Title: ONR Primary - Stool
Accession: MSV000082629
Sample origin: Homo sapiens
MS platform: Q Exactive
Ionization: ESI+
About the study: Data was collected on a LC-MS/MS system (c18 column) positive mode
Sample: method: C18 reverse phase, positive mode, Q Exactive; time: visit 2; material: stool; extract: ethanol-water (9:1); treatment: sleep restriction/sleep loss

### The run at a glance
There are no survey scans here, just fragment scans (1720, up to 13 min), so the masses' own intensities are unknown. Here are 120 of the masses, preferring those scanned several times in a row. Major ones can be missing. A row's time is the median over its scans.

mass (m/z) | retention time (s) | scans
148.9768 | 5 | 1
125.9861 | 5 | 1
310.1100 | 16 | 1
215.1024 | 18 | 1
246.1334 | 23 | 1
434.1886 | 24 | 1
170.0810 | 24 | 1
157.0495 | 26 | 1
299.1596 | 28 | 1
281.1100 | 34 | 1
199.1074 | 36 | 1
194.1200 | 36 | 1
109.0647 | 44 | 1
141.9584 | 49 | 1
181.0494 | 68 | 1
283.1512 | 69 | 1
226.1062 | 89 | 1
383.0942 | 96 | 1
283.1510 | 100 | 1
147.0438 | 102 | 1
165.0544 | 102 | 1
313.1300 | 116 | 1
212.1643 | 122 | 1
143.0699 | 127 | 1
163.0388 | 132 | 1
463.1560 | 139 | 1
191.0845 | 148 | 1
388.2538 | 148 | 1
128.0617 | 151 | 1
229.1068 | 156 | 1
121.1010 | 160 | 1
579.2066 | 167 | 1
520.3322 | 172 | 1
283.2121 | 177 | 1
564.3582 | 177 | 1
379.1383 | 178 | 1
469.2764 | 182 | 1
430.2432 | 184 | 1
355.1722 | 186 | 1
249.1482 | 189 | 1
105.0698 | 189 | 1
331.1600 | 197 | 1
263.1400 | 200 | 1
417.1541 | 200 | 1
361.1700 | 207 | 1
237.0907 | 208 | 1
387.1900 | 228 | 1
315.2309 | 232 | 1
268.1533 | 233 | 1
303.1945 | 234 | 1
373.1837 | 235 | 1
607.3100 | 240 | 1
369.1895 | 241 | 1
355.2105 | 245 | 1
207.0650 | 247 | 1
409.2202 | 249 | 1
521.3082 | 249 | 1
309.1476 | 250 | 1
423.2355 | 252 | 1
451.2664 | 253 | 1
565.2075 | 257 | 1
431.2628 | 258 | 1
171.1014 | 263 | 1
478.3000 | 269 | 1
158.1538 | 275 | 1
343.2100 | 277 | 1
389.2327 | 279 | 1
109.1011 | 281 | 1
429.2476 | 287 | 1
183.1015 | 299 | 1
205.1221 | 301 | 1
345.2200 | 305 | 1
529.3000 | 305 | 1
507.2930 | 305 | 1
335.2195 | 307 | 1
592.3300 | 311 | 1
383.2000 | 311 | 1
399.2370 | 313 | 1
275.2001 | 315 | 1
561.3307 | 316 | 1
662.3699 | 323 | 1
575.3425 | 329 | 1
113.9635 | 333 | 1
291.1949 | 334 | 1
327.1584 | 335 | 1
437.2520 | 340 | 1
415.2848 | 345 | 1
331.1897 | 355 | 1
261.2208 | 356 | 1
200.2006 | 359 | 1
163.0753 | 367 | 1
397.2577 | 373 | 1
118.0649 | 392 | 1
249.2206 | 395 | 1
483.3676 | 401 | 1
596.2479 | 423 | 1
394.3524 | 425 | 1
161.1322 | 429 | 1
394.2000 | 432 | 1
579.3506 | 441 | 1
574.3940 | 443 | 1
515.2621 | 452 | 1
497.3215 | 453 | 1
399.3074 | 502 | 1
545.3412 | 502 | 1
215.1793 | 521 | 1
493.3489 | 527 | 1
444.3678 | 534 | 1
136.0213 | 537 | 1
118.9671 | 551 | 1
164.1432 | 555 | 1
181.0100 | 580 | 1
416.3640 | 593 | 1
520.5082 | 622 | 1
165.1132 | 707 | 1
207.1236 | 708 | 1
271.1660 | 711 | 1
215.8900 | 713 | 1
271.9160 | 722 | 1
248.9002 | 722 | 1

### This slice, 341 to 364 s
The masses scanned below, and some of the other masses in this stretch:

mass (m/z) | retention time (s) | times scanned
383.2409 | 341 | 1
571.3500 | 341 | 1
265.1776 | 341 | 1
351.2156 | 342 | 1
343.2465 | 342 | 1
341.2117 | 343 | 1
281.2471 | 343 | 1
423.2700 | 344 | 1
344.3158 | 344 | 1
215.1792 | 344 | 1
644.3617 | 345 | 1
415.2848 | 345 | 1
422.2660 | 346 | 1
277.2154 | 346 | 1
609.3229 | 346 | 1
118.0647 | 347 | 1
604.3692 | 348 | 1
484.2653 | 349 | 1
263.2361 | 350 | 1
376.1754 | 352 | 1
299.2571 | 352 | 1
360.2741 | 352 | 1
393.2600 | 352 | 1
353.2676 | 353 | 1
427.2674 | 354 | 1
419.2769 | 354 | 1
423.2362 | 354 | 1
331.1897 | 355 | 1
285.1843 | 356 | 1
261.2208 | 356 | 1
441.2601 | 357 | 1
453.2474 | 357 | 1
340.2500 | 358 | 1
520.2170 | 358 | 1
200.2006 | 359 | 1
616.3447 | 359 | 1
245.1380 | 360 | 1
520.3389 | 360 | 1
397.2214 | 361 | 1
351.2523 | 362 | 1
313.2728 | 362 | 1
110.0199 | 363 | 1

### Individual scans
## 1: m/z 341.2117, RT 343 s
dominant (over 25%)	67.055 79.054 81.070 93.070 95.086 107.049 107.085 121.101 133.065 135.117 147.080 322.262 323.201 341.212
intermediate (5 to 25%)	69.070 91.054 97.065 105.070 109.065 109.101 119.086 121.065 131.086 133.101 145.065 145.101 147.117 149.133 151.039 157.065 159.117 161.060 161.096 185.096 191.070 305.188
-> Ion formula C22H29O3+; adduct and structure open.
Fragment ions: 67.055 = C5H7+ | 69.070 = C5H9+ | 79.054 = C6H7+ | 81.070 = C6H9+ | 91.054 = C7H7+ | 93.070 = C7H9+ | 95.086 = C7H11+ | 97.065 = C6H9O+ | 105.070 = C8H9+ | 107.049 = C7H7O+ | 107.085 = C8H11+ | 109.065 = C7H9O+ | 109.101 = C8H13+ | 119.086 = C9H11+ | 121.065 = C8H9O+ | 121.101 = C9H13+ | 131.086 = C10H11+ | 133.065 = C9H9O+ | 133.101 = C10H13+ | 135.117 = C10H15+ | 145.065 = C10H9O+ (loss of C12H20O2) | 145.101 = C11H13+ (loss of C11H16O3) | 147.080 = C10H11O+ (loss of C12H18O2) | 147.117 = C11H15+ (loss of C11H14O3) | 149.133 = C11H17+ (loss of C11H12O3) | 151.039 = C8H7O3+ (loss of C14H22) | 157.065 = C11H9O+ (loss of C11H20O2) | 159.117 = C12H15+ (loss of C10H14O3) | 161.060 = C10H9O2+ (loss of C12H20O) | 161.096 = C11H13O+ (loss of C11H16O2) | 185.096 = C13H13O+ (loss of C9H16O2) | 191.070 = C11H11O3+ (loss of C11H18) | 323.201 = C22H27O2+ (loss of H2O) | 341.212 = C22H29O3+ (precursor)

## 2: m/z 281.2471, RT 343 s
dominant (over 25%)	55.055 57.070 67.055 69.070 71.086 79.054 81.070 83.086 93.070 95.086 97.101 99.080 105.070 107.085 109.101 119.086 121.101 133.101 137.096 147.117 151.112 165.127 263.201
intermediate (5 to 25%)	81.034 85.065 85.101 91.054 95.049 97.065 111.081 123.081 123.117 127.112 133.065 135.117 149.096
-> C18H32O2, [M+H]+: FA 18:2 or an isomer (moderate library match). The isomer Chaulmoogric Acid fits about as well.
Fragment ions: 55.055 = C4H7+ | 57.070 = C4H9+ | 67.055 = C5H7+ | 69.070 = C5H9+ | 71.086 = C5H11+ | 79.054 = C6H7+ | 81.070 = C6H9+ | 83.086 = C6H11+ (loss of C12H22O2) | 85.065 = C5H9O+ (loss of C13H24O) | 91.054 = C7H7+ | 93.070 = C7H9+ (loss of C11H24O2) | 95.049 = C6H7O+ (loss of C12H26O) | 95.086 = C7H11+ (loss of C11H22O2) | 97.065 = C6H9O+ (loss of C12H24O) | 97.101 = C7H13+ (loss of C11H20O2) | 99.080 = C6H11O+ (loss of C12H22O) | 105.070 = C8H9+ | 107.085 = C8H11+ (loss of C10H22O2) | 109.101 = C8H13+ (loss of C10H20O2) | 111.081 = C7H11O+ (loss of C11H22O) | 119.086 = C9H11+ | 121.101 = C9H13+ (loss of C9H20O2) | 123.081 = C8H11O+ (loss of C10H22O) | 123.117 = C9H15+ (loss of C9H18O2) | 133.101 = C10H13+ | 135.117 = C10H15+ (loss of C8H18O2) | 137.096 = C9H13O+ (loss of C9H20O) | 147.117 = C11H15+

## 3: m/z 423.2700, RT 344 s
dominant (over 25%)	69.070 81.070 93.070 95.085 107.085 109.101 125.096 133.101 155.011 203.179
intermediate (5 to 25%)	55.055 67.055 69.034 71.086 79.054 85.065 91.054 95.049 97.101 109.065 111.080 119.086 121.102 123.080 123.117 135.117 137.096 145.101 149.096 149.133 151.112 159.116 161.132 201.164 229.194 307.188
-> Best ion formula, uncertain: C20H41NO6P+. What was isolated is the M+1 isotope of that ion.

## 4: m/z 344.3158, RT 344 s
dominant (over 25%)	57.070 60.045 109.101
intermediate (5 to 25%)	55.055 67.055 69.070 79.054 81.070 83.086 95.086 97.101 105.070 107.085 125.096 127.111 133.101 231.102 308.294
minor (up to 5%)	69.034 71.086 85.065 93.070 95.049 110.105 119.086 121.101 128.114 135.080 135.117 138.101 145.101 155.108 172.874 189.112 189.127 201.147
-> Tentatively the lipid Cer 20:0;O2 (C20H41NO3, [M+H]+).
Fragment ions: 55.055 = C4H7+ | 57.070 = C4H9+ | 60.045 = C2H6NO+ | 67.055 = C5H7+ | 69.070 = C5H9+ | 71.086 = C5H11+ | 79.054 = C6H7+ | 81.070 = C6H9+ | 83.086 = C6H11+ | 95.086 = C7H11+ | 97.101 = C7H13+ | 105.070 = C8H9+ | 107.085 = C8H11+ | 109.101 = C8H13+ | 125.096 = C8H13O+ | 127.111 = C8H15O+ | 133.101 = C10H13+ | 135.080 = C9H11O+ | 308.294 = C20H38NO+ (loss of 2 H2O)

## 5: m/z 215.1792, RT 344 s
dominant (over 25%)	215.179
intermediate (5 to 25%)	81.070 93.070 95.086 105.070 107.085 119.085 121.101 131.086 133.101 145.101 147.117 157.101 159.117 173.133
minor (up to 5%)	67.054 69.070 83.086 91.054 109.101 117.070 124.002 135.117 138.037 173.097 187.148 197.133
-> Ion formula C16H23+; adduct and structure open.
Fragment ions: 67.054 = C5H7+ (loss of C11H16) | 69.070 = C5H9+ (loss of C11H14) | 81.070 = C6H9+ (loss of C10H14) | 83.086 = C6H11+ (loss of C10H12) | 91.054 = C7H7+ (loss of C9H16) | 93.070 = C7H9+ (loss of C9H14) | 95.086 = C7H11+ (loss of C9H12) | 105.070 = C8H9+ (loss of C8H14) | 107.085 = C8H11+ (loss of C8H12) | 109.101 = C8H13+ (loss of C8H10) | 117.070 = C9H9+ (loss of C7H14) | 119.085 = C9H11+ (loss of C7H12) | 121.101 = C9H13+ (loss of C7H10) | 131.086 = C10H11+ (loss of C6H12) | 133.101 = C10H13+ (loss of C6H10) | 135.117 = C10H15+ (loss of C6H8) | 145.101 = C11H13+ (loss of C5H10) | 147.117 = C11H15+ (loss of C5H8) | 157.101 = C12H13+ (loss of C4H10) | 159.117 = C12H15+ (loss of C4H8) | 173.133 = C13H17+ (loss of C3H6) | 187.148 = C14H19+ (loss of C2H4) | 215.179 = C16H23+ (precursor)

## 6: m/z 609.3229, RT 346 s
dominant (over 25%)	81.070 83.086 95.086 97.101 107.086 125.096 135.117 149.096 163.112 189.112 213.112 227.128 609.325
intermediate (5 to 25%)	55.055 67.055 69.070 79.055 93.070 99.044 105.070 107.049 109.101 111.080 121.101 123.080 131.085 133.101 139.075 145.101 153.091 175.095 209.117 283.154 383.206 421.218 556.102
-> C30H50NaO11+; most likely C30H50O11 as [M+Na]+. No structure assigned. Class: Glycerolipids. This ion alone may not settle the call.
Fragment ions: 55.055 = C4H7+ | 67.055 = C5H7+ | 69.070 = C5H9+ | 79.055 = C6H7+ | 81.070 = C6H9+ | 83.086 = C6H11+ | 93.070 = C7H9+ | 95.086 = C7H11+ | 97.101 = C7H13+ | 99.044 = C5H7O2+ | 105.070 = C8H9+ | 107.049 = C7H7O+ | 107.086 = C8H11+ | 109.101 = C8H13+ | 111.080 = C7H11O+ | 121.101 = C9H13+ | 123.080 = C8H11O+ | 125.096 = C8H13O+ | 131.085 = C10H11+ | 133.101 = C10H13+ | 135.117 = C10H15+ | 139.075 = C8H11O2+ | 145.101 = C11H13+ | 149.096 = C10H13O+ | 153.091 = C9H13O2+ | 163.112 = C11H15O+ | 189.112 = C9H17O4+ | 209.117 = C12H17O3+ | 213.112 = C11H17O4+ | 227.128 = C12H19O4+ | 283.154 = C15H23O5+ | 383.206 = C20H31O7+ | 421.218 = C21H34NaO7+ (loss of C9H16O4) | 609.325 = C30H50NaO11+ (precursor)

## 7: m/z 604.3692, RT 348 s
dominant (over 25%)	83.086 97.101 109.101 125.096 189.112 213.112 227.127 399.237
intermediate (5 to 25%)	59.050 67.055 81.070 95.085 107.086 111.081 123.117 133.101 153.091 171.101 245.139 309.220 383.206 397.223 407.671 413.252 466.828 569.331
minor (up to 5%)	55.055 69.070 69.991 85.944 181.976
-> Elutes with scan 6, and together they fit one molecule, C30H50O11, as [M+Na]+ there and [M+NH4]+ here. The ion is then C30H54NO11+.
Fragment ions: 55.055 = C4H7+ | 59.050 = C3H7O+ | 67.055 = C5H7+ | 69.070 = C5H9+ | 81.070 = C6H9+ | 83.086 = C6H11+ | 95.085 = C7H11+ | 97.101 = C7H13+ | 107.086 = C8H11+ | 109.101 = C8H13+ | 111.081 = C7H11O+ | 123.117 = C9H15+ | 125.096 = C8H13O+ | 133.101 = C10H13+ | 153.091 = C9H13O2+ | 171.101 = C9H15O3+ | 189.112 = C9H17O4+ | 213.112 = C11H17O4+ | 227.127 = C12H19O4+ | 245.139 = C12H21O5+ | 309.220 = C22H29O+ | 383.206 = C20H31O7+ | 397.223 = C21H33O7+ | 399.237 = C21H35O7+ | 413.252 = C22H37O7+ (loss of C8H17NO4) | 569.331 = C30H49O10+ (loss of H2O + NH3)

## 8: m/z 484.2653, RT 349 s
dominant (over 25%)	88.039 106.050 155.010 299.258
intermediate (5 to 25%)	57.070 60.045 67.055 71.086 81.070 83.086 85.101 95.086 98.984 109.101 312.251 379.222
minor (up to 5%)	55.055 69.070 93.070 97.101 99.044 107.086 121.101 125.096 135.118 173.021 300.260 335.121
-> Tentatively the lipid LPS 15:0 (C21H42NO9P, [M+H]+).
Fragment ions: 55.055 = C4H7+ | 57.070 = C4H9+ | 60.045 = C2H6NO+ | 67.055 = C5H7+ | 69.070 = C5H9+ | 71.086 = C5H11+ | 81.070 = C6H9+ | 83.086 = C6H11+ | 85.101 = C6H13+ | 88.039 = C3H6NO2+ | 95.086 = C7H11+ | 97.101 = C7H13+ | 98.984 = H4O4P+ | 106.050 = C3H8NO3+ | 107.086 = C8H11+ | 109.101 = C8H13+ | 121.101 = C9H13+ | 155.010 = C3H8O5P+ | 173.021 = C3H10O6P+ | 299.258 = C18H35O3+ (loss of C3H8NO6P)

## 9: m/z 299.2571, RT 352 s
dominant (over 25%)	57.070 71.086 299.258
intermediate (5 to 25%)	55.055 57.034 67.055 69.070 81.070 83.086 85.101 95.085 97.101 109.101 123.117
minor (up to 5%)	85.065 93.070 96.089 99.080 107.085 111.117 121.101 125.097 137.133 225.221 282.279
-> Ion formula C18H35O3+; adduct and structure open. Class: Glycerolipids.
Fragment ions: 55.055 = C4H7+ | 57.034 = C3H5O+ | 57.070 = C4H9+ | 67.055 = C5H7+ | 69.070 = C5H9+ | 71.086 = C5H11+ | 81.070 = C6H9+ | 83.086 = C6H11+ | 85.101 = C6H13+ | 95.085 = C7H11+ | 97.101 = C7H13+ | 107.085 = C8H11+ | 109.101 = C8H13+ (loss of C10H22O3) | 111.117 = C8H15+ (loss of C10H20O3) | 123.117 = C9H15+ (loss of C9H20O3) | 137.133 = C10H17+ (loss of C8H18O3) | 299.258 = C18H35O3+ (precursor)

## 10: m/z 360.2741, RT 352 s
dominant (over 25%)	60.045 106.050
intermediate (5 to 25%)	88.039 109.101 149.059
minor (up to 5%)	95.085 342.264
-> C19H38NO5+; most likely C19H37NO5 as [M+H]+. No structure assigned. Class: Carboxylic acids and derivatives.
Chance of each structure for C19H37NO5 [M+H]+: O=C(CCCCCCCCCCCCCCCO)NC(CO)C(=O)O (in silico) 10% | 3-hydroxyhexadecanoyl serine, CCCCCCCCCCCCCC(O)CC(=O)NC(CO)C(=O)O (in silico) 4% | not listed 86%
Fragment ions: 60.045 = C2H6NO+ | 88.039 = C3H6NO2+ | 95.085 = C7H11+ | 106.050 = C3H8NO3+ | 109.101 = C8H13+ | 149.059 = C9H9O2+

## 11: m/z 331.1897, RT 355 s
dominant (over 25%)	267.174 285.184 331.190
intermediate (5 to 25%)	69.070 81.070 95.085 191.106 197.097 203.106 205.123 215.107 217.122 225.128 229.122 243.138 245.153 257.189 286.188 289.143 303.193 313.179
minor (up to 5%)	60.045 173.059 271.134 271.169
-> Putatively carnosol (C20H26O4, [M+H]+): CC(C)c1cc2c(c(O)c1O)C13CCCC(C)(C)C1CC2OC3=O. Compound class: Lipids and lipid-like molecules > Prenol lipids.
Fragment ions: 173.059 = C11H9O2+ (loss of C9H18O2) | 191.106 = C12H15O2+ (loss of C8H12O2) | 197.097 = C14H13O+ (loss of C6H14O3) | 203.106 = C13H15O2+ (loss of C7H12O2) | 205.123 = C13H17O2+ (loss of C7H10O2) | 215.107 = C14H15O2+ (loss of C6H12O2) | 217.122 = C14H17O2+ (loss of C6H10O2) | 229.122 = C15H17O2+ (loss of C5H10O2) | 243.138 = C16H19O2+ (loss of C4H8O2) | 245.153 = C16H21O2+ (loss of C4H6O2) | 267.174 = C19H23O+ (loss of CH2O2 + H2O) | 271.169 = C18H23O2+ (loss of C2H4O2) | 285.184 = C19H25O2+ (loss of CH2O2) | 289.143 = C17H21O4+ (loss of C3H6) | 313.179 = C20H25O3+ (loss of H2O) | 331.190 = C20H27O4+ (precursor)

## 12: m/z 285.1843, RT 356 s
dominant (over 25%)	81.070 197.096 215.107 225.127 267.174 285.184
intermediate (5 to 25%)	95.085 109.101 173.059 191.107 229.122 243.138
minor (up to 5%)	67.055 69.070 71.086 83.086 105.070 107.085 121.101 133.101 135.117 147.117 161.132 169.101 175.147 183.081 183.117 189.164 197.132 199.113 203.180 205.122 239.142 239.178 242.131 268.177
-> Ion formula C19H25O2+; adduct and structure open. Possibly formed in the source.
Fragment ions: 67.055 = C5H7+ | 81.070 = C6H9+ | 83.086 = C6H11+ | 95.085 = C7H11+ (loss of C12H14O2) | 105.070 = C8H9+ (loss of C11H16O2) | 107.085 = C8H11+ (loss of C11H14O2) | 109.101 = C8H13+ (loss of C11H12O2) | 121.101 = C9H13+ (loss of C10H12O2) | 133.101 = C10H13+ (loss of C9H12O2) | 135.117 = C10H15+ (loss of C9H10O2) | 161.132 = C12H17+ (loss of C7H8O2) | 169.101 = C13H13+ (loss of C6H12O2) | 173.059 = C11H9O2+ (loss of C8H16) | 183.081 = C13H11O+ (loss of C6H14O) | 189.164 = C14H21+ (loss of C5H4O2) | 191.107 = C12H15O2+ (loss of C7H10) | 197.096 = C14H13O+ (loss of C5H12O) | 197.132 = C15H17+ (loss of C4H8O2) | 203.180 = C15H23+ (loss of C4H2O2) | 205.122 = C13H17O2+ (loss of C6H8) | 215.107 = C14H15O2+ (loss of C5H10) | 225.127 = C16H17O+ (loss of C3H8O) | 229.122 = C15H17O2+ (loss of C4H8) | 239.178 = C18H23+ (loss of CH2O2) | 243.138 = C16H19O2+ (loss of C3H6) | 267.174 = C19H23O+ (loss of H2O) | 285.184 = C19H25O2+ (precursor)

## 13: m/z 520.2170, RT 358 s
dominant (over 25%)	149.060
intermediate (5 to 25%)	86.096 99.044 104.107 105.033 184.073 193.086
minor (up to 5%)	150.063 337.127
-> Ion formula C26H34NO10+; adduct and structure open. Class: Benzene and substituted derivatives.
Fragment ions: 99.044 = C5H7O2+ | 105.033 = C7H5O+ | 149.060 = C9H9O2+ | 193.086 = C11H13O3+

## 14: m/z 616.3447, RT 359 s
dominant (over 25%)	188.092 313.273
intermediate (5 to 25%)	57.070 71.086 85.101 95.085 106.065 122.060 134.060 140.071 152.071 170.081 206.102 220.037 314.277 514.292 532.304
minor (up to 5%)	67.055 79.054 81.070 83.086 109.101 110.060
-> C27H55NO12P+; most likely C27H54NO12P as [M+H]+. No structure assigned. Class: Glycerophospholipids.
Chance of each structure for C27H54NO12P [M+H]+: CCCCCCCCCCCCCCCC(=O)OCC(O)COP(=O)(O)OCCNCC1(O)OCC(O)C(O)C1O 24% | CCCCCCCCCCCCCCCC(=O)OC(CO)COP(=O)(O)OCCNCC1(O)OCC(O)C(O)C1O 9% | not listed 67%
Fragment ions: 57.070 = C4H9+ | 71.086 = C5H11+ | 81.070 = C6H9+ | 85.101 = C6H13+ | 95.085 = C7H11+ | 106.065 = C7H8N+ | 109.101 = C8H13+ | 110.060 = C6H8NO+ | 122.060 = C7H8NO+ | 134.060 = C8H8NO+ | 140.071 = C7H10NO2+ | 152.071 = C8H10NO2+ | 170.081 = C8H12NO3+ | 188.092 = C8H14NO4+ | 206.102 = C8H16NO5+ | 220.037 = C7H11NO5P+ | 313.273 = C19H37O3+ | 514.292 = C26H45NO7P+ | 532.304 = C26H47NO8P+

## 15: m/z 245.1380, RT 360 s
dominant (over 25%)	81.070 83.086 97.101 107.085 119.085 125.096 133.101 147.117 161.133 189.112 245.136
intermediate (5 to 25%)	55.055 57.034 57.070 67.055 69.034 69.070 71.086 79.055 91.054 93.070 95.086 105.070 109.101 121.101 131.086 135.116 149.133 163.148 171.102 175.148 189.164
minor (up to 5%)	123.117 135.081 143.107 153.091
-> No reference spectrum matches. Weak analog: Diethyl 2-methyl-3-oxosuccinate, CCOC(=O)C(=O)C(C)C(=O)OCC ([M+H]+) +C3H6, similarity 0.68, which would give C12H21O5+. Tentative formulas, best first: C12H21O5+ 0.89. If right, neutral C12H20O5, [M+H]+. Under C12H21O5+: assigned product ions: 189.112 C9H17O4+, 171.102 C9H15O3+, 153.091 C9H13O2+, 149.133 C11H17+, 147.117 C11H15+, 143.107 C8H15O2+, 135.116 C10H15+, 135.081 C9H11O+, 133.101 C10H13+, 131.086 C10H11+, 125.096 C8H13O+, 123.117 C9H15+, 121.101 C9H13+, 119.085 C9H11+, 109.101 C8H13+, 107.085 C8H11+, 105.070 C8H9+, 97.101 C7H13+, 95.086 C7H11+, 93.070 C7H9+, 91.054 C7H7+, 83.086 C6H11+, 81.070 C6H9+, 79.055 C6H7+, 71.086 C5H11+, 69.070 C5H9+, 69.034 C4H5O+, 67.055 C5H7+, 57.070 C4H9+, 57.034 C3H5O+, 55.055 C4H7+. Mass differences fit C6H10O5 to 83.086.

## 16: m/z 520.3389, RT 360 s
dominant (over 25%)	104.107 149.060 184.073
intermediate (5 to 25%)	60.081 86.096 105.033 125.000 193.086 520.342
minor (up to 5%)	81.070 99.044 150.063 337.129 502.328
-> Lipid: LPC 18:2 (C26H50NO7P, [M+H]+). The chain is known only by its carbons and double bonds.
Fragment ions: 60.081 = C3H10N+ | 86.096 = C5H12N+ | 99.044 = C5H7O2+ | 104.107 = C5H14NO+ | 105.033 = C7H5O+ | 125.000 = C2H6O4P+ | 149.060 = C9H9O2+ | 184.073 = C5H15NO4P+ | 193.086 = C11H13O3+ | 520.342 = C26H51NO7P+ (precursor)

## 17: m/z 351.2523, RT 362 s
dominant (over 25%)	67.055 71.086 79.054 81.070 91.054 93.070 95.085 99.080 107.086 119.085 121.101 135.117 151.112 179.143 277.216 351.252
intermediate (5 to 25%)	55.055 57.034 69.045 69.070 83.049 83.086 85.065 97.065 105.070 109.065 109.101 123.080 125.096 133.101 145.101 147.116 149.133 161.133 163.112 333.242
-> Ion formula C21H35O4+; adduct and structure open.
Fragment ions: 55.055 = C4H7+ | 57.034 = C3H5O+ | 67.055 = C5H7+ | 69.070 = C5H9+ | 71.086 = C5H11+ | 79.054 = C6H7+ | 81.070 = C6H9+ | 83.049 = C5H7O+ | 83.086 = C6H11+ | 85.065 = C5H9O+ | 91.054 = C7H7+ | 93.070 = C7H9+ | 95.085 = C7H11+ | 97.065 = C6H9O+ | 99.080 = C6H11O+ | 105.070 = C8H9+ | 107.086 = C8H11+ | 109.065 = C7H9O+ | 109.101 = C8H13+ | 119.085 = C9H11+ | 121.101 = C9H13+ | 123.080 = C8H11O+ | 125.096 = C8H13O+ | 133.101 = C10H13+ | 135.117 = C10H15+ | 145.101 = C11H13+ | 147.116 = C11H15+ | 149.133 = C11H17+ | 151.112 = C10H15O+ | 161.133 = C12H17+ (loss of C9H18O4) | 163.112 = C11H15O+ (loss of C10H20O3) | 179.143 = C12H19O+ (loss of C9H16O3) | 277.216 = C18H29O2+ (loss of C3H6O2) | 333.242 = C21H33O3+ (loss of H2O) | 351.252 = C21H35O4+ (precursor)

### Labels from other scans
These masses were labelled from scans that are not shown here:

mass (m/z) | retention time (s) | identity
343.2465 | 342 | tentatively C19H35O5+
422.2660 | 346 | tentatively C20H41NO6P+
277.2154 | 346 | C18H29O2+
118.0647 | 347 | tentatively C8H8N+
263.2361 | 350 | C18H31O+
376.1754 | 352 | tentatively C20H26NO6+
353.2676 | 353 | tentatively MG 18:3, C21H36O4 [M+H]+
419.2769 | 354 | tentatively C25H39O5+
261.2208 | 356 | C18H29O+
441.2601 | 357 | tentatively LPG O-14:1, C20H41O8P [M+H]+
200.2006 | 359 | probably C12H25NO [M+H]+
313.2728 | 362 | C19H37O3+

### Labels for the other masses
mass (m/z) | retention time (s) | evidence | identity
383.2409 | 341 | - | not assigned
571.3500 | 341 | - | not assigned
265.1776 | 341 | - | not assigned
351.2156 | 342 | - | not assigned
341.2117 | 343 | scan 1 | C22H29O3+
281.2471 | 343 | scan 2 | tentatively FA 18:2 or an isomer, C18H32O2 [M+H]+
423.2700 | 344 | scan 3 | perhaps an isotope peak of C20H41NO6P+
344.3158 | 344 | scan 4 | tentatively Cer 20:0;O2, C20H41NO3 [M+H]+
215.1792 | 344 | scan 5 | C16H23+
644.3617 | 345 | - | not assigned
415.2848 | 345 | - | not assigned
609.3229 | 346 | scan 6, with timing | probably [M+Na]+ of the molecule that gives 604.3692 (C30H50O11)
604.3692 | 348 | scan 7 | probably C30H50O11 [M+NH4]+
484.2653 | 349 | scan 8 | tentatively LPS 15:0, C21H42NO9P [M+H]+
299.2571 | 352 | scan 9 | C18H35O3+
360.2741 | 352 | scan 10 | probably C19H37NO5 [M+H]+
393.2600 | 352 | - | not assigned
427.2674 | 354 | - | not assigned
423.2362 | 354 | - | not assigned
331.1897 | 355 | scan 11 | putatively carnosol, C20H26O4 [M+H]+
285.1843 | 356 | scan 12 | C19H25O2+
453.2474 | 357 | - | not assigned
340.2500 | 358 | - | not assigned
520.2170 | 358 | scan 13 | C26H34NO10+
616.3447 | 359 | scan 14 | probably C27H54NO12P [M+H]+
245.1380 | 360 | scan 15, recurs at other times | not assigned (perhaps background, or a peak's tail)
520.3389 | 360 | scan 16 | LPC 18:2, C26H50NO7P [M+H]+
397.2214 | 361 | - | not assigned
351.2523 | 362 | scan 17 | C21H35O4+
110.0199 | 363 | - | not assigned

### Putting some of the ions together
- At 348 s, 2 masses probably come from one molecule, C30H50O11: 604.3692 [M+NH4]+ and 609.3229 [M+Na]+.